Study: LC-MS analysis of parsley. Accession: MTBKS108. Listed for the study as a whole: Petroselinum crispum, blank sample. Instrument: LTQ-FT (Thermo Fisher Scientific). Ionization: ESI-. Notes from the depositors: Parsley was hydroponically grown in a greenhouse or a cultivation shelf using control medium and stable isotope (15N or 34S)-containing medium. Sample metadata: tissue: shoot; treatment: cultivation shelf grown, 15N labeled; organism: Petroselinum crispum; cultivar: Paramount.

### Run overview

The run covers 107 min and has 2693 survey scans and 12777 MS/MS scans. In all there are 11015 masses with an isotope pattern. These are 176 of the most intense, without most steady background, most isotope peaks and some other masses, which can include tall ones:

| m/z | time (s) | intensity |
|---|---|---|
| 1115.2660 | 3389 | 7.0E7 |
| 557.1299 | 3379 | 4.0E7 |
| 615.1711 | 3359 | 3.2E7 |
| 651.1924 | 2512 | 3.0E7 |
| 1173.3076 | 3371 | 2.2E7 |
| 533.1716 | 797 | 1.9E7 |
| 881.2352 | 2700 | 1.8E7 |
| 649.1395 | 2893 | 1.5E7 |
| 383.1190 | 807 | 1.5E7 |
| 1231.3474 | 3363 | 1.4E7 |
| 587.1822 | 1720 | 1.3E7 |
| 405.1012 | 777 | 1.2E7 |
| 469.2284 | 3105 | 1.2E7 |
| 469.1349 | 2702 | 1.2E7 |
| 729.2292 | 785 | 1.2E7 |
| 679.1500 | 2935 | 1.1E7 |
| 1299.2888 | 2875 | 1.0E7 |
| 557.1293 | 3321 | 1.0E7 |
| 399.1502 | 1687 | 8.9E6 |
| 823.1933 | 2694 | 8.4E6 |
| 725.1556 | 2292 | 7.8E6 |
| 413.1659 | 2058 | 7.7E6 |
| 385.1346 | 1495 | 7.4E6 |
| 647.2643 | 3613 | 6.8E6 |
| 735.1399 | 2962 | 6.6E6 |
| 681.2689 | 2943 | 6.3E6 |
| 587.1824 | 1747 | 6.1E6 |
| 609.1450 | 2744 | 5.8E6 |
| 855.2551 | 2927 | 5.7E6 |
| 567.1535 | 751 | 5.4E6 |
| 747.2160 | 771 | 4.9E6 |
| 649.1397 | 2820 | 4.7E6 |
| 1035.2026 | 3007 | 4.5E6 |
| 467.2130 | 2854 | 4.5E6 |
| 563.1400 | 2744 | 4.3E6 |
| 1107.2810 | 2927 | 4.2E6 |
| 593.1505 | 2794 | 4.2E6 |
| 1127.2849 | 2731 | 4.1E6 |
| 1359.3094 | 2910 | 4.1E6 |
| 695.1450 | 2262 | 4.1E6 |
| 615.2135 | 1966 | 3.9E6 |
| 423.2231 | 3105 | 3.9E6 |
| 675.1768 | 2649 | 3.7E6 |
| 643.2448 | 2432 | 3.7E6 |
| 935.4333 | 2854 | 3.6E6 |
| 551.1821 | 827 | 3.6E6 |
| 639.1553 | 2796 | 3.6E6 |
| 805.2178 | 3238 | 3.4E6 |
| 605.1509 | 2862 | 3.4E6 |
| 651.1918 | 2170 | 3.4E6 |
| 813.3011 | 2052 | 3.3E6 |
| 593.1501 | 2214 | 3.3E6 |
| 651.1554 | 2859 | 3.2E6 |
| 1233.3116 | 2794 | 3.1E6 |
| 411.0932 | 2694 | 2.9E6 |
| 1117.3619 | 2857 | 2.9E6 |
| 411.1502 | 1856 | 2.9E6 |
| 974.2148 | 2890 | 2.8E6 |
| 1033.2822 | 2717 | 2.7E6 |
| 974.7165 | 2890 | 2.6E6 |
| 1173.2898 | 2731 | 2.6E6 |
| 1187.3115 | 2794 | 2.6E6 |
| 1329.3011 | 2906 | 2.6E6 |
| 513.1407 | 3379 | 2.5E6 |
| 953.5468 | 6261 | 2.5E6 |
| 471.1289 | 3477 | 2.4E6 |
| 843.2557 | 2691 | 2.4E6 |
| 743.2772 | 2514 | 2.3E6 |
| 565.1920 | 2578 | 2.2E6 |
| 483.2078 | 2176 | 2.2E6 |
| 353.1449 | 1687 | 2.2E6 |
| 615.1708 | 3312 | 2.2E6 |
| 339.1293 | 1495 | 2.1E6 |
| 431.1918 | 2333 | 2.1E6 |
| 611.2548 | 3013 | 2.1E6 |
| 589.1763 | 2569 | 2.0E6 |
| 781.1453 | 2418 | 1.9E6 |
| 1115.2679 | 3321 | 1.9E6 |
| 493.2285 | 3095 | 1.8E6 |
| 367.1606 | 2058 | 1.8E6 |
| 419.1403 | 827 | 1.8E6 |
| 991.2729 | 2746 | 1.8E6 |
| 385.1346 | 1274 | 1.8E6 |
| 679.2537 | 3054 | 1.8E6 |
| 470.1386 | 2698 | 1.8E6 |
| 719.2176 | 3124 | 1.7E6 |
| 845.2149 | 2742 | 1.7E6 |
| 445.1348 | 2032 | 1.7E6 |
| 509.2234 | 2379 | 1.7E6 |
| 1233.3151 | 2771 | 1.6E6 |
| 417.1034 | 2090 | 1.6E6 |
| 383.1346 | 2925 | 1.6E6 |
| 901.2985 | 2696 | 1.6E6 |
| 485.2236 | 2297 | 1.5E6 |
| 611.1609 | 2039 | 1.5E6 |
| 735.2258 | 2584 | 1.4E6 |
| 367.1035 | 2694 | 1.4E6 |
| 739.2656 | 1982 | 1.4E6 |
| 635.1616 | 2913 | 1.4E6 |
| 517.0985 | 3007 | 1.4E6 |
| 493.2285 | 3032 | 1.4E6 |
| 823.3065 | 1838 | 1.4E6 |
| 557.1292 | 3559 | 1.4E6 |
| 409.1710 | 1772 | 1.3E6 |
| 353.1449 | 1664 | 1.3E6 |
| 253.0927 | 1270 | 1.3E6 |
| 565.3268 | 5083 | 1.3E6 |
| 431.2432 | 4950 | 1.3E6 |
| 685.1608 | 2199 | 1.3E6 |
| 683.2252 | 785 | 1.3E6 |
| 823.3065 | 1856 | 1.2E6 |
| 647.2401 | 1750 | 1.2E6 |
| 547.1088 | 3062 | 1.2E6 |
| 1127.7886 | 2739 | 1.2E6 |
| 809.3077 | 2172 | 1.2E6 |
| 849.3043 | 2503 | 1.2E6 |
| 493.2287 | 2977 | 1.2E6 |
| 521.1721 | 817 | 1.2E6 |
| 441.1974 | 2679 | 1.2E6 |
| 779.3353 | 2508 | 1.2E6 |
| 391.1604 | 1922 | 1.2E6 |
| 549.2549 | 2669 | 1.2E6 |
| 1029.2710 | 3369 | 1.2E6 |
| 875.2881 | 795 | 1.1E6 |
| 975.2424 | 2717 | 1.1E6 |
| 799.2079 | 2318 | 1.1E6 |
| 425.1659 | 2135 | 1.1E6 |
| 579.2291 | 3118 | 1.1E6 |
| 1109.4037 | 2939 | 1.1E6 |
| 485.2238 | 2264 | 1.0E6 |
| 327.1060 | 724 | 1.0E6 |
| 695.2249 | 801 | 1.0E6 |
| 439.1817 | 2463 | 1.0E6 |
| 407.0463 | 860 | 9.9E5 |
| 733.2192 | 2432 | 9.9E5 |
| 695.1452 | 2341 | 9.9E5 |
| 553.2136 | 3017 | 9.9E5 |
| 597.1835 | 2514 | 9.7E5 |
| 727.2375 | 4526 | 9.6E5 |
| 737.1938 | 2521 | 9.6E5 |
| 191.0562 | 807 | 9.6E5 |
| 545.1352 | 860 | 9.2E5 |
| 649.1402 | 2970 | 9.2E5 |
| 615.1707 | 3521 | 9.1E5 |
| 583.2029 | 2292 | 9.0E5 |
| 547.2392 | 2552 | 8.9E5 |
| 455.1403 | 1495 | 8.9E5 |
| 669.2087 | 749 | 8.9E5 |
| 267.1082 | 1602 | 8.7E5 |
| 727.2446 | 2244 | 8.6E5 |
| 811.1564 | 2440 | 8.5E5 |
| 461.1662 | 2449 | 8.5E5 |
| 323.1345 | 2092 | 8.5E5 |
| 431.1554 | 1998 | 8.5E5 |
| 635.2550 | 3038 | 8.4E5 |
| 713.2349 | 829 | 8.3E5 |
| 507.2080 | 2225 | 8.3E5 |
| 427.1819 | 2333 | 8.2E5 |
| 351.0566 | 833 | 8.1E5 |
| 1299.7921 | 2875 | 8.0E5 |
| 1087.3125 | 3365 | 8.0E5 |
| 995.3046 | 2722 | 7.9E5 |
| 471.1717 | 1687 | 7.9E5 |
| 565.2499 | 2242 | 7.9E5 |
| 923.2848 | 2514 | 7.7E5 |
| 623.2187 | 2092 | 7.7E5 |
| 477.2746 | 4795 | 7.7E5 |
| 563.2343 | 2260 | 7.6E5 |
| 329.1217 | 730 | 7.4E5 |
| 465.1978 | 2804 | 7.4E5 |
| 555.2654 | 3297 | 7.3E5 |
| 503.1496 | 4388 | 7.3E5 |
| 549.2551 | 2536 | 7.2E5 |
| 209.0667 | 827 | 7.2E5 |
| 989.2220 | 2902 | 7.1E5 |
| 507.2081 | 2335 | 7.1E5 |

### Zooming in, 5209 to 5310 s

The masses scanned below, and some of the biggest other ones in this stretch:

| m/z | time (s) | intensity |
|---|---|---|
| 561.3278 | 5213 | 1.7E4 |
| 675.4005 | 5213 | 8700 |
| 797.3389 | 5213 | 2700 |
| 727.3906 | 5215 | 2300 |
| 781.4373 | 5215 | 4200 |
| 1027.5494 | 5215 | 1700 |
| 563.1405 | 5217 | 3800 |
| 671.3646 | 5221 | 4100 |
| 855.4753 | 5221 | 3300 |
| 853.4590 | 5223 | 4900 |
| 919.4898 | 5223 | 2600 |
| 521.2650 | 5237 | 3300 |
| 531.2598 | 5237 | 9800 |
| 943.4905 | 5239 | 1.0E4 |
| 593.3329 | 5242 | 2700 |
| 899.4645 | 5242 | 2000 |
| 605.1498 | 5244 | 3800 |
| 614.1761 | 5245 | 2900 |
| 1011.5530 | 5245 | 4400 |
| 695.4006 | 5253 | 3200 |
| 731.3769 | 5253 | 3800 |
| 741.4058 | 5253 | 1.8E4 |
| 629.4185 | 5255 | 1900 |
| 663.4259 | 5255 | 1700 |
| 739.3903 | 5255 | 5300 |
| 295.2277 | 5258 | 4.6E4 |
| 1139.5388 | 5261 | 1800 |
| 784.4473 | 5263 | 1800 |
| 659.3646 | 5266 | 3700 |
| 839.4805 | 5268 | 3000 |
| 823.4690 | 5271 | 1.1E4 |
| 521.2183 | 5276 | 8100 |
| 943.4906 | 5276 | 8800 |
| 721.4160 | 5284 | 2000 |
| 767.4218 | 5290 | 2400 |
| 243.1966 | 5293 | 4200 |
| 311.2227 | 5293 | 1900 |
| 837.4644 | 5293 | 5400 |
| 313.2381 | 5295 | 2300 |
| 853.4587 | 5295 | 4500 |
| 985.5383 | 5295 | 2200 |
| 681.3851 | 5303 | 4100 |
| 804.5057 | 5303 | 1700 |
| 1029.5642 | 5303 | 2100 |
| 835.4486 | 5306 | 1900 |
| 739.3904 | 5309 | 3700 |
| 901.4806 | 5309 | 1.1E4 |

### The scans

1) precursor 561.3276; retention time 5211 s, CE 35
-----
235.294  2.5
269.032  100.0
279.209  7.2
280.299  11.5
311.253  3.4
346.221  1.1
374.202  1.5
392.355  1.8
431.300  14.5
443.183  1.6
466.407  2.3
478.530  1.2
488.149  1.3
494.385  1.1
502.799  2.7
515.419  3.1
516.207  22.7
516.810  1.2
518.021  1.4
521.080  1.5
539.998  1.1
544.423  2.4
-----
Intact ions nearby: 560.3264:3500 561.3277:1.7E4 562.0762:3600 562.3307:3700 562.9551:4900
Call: Best ion formula, uncertain: C28H49O11-. A better scan would help confirm this.

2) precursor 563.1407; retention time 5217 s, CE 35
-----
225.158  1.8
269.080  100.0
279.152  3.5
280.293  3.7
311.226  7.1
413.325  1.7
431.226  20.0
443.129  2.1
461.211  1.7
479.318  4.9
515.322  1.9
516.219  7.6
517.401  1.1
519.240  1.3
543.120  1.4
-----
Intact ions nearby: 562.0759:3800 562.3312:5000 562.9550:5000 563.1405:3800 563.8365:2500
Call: Candidate ion formulas, none certain: C18H33N2O14P2-, score 0.23. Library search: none. The spectrum may be mixed.

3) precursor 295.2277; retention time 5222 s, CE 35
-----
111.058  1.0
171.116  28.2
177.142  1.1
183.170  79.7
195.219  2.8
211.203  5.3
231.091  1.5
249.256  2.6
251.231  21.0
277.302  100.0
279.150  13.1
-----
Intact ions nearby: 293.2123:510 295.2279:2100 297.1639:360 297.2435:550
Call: Best ion formula, uncertain: C18H31O3-. Some main peaks are unassigned, so the spectrum may be mixed.

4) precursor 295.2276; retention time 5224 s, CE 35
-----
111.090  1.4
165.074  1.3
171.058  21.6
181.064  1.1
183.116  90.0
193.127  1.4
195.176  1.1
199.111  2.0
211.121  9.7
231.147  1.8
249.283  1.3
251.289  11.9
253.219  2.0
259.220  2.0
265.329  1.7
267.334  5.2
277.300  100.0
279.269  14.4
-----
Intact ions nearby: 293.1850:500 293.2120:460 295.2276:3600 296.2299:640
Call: Best ion formula, uncertain: C18H31O3-. Some main peaks are unassigned, so the spectrum may be mixed.

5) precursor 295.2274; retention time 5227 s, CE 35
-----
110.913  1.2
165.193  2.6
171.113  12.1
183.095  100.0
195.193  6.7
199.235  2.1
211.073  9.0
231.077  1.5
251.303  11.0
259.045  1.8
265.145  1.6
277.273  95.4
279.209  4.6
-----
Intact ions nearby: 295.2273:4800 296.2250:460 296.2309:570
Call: Best ion formula, uncertain: C18H31O3-. A better scan would help confirm this. Some main peaks are unassigned, so the spectrum may be mixed.

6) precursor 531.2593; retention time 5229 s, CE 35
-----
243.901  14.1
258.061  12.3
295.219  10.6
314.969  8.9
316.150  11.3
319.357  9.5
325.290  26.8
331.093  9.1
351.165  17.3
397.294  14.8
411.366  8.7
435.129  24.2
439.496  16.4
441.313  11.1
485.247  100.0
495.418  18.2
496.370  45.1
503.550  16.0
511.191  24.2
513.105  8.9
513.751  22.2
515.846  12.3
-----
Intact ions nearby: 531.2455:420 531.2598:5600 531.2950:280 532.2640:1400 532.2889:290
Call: Best ion formula, uncertain: C29H39O9-. Some main peaks are unassigned, so the spectrum may be mixed.

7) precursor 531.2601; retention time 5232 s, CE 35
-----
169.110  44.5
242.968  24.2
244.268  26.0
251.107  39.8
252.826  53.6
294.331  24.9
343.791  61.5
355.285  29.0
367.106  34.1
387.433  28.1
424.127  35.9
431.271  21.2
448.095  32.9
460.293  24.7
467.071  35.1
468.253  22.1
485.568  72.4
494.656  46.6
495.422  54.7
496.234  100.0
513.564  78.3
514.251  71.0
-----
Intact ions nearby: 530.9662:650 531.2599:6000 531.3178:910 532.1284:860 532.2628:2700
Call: Best ion formula, uncertain: C29H39O9-. Some main peaks are unassigned, so the spectrum may be mixed.

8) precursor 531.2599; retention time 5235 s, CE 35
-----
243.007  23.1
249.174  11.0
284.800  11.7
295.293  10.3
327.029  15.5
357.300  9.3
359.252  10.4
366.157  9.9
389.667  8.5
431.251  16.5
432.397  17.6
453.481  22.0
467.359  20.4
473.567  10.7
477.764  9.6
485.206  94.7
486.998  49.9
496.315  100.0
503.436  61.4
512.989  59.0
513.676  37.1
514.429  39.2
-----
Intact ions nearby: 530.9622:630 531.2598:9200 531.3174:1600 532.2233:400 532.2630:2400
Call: Best ion formula, uncertain: C29H39O9-. A better scan would help confirm this. Some main peaks are unassigned, so the spectrum may be mixed.

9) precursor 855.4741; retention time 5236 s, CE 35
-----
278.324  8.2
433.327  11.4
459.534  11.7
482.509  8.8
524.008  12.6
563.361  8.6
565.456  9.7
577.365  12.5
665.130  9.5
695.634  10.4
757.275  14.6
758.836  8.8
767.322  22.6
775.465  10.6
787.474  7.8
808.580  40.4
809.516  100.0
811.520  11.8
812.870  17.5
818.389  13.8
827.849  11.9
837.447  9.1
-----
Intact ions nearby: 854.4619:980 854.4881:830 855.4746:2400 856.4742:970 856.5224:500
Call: Best ion formula, uncertain: C44H71O16-. Some main peaks are unassigned, so the spectrum may be mixed.

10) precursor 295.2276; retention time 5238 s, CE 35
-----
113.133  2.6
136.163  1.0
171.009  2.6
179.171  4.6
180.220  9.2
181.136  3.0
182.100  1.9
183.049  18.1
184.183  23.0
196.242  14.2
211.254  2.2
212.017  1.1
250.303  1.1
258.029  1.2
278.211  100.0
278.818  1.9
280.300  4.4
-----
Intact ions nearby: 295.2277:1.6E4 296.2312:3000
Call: Best ion formula, uncertain: C18H31O3-. Some main peaks are unassigned, so the spectrum may be mixed.

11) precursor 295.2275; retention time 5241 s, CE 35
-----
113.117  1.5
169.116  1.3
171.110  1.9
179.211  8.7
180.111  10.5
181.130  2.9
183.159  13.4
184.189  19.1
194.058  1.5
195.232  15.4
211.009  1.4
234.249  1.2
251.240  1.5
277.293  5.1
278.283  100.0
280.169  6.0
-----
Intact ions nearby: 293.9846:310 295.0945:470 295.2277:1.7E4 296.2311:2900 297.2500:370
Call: Best ion formula, uncertain: C18H31O3-. Some main peaks are unassigned, so the spectrum may be mixed.

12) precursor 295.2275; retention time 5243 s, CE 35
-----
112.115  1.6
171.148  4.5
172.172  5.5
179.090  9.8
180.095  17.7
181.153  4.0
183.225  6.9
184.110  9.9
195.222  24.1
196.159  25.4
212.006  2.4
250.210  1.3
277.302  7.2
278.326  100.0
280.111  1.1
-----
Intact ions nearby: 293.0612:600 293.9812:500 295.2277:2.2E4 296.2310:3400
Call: Best ion formula, uncertain: C18H31O3-. Some main peaks are unassigned, so the spectrum may be mixed.

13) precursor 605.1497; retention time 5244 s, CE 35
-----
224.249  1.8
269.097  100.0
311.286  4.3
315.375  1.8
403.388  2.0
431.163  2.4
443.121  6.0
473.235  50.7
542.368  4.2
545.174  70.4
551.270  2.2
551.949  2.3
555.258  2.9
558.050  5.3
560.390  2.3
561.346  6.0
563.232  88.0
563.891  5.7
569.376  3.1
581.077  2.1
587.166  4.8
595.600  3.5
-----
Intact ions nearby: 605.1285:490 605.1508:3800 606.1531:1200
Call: Best ion formula, uncertain: C28H29O15-. Some main peaks are unassigned, so the spectrum may be mixed.

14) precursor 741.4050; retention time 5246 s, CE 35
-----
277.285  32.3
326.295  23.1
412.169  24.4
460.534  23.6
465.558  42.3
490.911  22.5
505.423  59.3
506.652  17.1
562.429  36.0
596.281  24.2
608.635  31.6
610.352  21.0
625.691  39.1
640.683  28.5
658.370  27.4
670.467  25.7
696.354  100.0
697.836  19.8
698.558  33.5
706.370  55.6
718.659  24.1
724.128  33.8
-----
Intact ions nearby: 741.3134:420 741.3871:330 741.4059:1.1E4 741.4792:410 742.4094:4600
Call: Mass differences fit H2O + NH3 to 706.370. No confident formula. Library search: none.

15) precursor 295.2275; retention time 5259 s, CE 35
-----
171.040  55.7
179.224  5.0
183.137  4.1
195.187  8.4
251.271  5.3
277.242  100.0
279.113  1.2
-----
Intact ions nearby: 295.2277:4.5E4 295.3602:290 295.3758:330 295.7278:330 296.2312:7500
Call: Best ion formula, uncertain: C18H31O3-. Some main peaks are unassigned, so the spectrum may be mixed.

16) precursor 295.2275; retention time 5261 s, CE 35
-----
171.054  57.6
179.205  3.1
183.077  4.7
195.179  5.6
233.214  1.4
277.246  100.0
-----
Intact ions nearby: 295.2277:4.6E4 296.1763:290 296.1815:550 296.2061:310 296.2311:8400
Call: Best ion formula, uncertain: C18H31O3-. A better scan would help confirm this. Some main peaks are unassigned, so the spectrum may be mixed.

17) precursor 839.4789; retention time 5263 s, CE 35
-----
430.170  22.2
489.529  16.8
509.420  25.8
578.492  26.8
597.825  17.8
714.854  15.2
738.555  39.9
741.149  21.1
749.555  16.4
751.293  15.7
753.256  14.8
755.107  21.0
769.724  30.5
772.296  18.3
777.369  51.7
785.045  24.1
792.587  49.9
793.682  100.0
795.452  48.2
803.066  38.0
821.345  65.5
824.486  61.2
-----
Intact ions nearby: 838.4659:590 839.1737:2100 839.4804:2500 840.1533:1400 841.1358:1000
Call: Best ion formula, uncertain: C44H71O15-. Some main peaks are unassigned, so the spectrum may be mixed. The spectrum may be mixed.

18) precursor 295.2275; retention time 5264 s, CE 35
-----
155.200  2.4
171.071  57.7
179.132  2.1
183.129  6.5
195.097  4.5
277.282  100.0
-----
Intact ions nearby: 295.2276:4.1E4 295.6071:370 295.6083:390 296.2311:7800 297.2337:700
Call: Best ion formula, uncertain: C18H31O3-. Some main peaks are unassigned, so the spectrum may be mixed.

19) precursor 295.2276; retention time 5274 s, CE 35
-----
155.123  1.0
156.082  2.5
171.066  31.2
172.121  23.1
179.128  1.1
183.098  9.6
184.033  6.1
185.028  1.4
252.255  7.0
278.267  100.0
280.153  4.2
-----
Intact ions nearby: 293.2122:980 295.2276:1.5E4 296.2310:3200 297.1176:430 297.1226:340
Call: Best ion formula, uncertain: C18H31O3-. A better scan would help confirm this. Some main peaks are unassigned, so the spectrum may be mixed.

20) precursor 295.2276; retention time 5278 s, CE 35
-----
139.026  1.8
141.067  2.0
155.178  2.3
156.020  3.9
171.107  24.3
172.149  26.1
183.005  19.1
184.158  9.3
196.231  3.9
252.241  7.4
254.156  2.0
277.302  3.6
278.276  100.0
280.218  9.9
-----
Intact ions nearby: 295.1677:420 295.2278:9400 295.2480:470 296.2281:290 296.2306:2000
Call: Best ion formula, uncertain: C18H31O3-. Some main peaks are unassigned, so the spectrum may be mixed.

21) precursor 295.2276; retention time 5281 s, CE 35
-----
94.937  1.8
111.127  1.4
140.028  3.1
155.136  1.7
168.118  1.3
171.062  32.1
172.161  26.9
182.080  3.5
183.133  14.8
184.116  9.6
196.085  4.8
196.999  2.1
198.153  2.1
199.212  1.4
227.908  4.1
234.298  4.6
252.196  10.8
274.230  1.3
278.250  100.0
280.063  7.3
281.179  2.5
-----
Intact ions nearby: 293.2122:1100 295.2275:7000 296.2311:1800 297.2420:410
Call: Best ion formula, uncertain: C18H31O3-. Some main peaks are unassigned, so the spectrum may be mixed.

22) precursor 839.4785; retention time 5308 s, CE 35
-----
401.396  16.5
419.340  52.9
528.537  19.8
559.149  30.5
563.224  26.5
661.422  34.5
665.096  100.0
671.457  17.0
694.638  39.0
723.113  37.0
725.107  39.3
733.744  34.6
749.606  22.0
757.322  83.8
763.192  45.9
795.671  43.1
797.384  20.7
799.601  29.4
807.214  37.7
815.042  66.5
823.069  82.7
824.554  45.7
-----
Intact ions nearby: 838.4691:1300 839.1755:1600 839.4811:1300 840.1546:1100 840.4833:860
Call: Best ion formula, uncertain: C44H71O15-. Some main peaks are unassigned, so the spectrum may be mixed. The spectrum may be mixed.

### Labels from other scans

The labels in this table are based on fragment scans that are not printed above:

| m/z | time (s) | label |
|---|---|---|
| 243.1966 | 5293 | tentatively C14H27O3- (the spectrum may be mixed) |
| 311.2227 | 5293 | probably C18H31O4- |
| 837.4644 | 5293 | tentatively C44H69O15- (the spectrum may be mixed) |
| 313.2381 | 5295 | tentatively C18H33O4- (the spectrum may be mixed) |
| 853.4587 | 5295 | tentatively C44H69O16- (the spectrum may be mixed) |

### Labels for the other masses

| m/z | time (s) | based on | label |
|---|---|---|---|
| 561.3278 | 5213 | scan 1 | tentatively C28H49O11- |
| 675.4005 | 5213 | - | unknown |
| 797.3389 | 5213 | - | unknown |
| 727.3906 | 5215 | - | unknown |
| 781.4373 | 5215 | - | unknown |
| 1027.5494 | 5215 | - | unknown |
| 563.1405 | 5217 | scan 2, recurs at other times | unknown (perhaps background, or a peak's tail) |
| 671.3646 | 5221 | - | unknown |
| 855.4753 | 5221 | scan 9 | tentatively C44H71O16- (the spectrum may be mixed) |
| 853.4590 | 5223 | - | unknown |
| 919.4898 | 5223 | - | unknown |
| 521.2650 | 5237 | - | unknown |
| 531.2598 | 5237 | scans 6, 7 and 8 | tentatively C29H39O9- (the spectrum may be mixed) |
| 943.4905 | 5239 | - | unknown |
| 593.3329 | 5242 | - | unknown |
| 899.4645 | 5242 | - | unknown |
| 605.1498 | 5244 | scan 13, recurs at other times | tentatively C28H29O15- (the spectrum may be mixed) (perhaps background, or a peak's tail) |
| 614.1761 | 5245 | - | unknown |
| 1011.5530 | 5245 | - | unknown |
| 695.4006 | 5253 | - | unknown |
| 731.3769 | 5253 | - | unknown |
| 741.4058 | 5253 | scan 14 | unknown |
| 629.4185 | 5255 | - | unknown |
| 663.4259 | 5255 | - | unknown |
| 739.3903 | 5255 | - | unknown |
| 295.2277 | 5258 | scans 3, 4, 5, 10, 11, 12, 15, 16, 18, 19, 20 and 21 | tentatively C18H31O3- (the spectrum may be mixed) |
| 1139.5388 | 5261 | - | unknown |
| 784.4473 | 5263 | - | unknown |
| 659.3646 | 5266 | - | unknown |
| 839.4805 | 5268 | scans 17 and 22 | tentatively C44H71O15- (the spectrum may be mixed) |
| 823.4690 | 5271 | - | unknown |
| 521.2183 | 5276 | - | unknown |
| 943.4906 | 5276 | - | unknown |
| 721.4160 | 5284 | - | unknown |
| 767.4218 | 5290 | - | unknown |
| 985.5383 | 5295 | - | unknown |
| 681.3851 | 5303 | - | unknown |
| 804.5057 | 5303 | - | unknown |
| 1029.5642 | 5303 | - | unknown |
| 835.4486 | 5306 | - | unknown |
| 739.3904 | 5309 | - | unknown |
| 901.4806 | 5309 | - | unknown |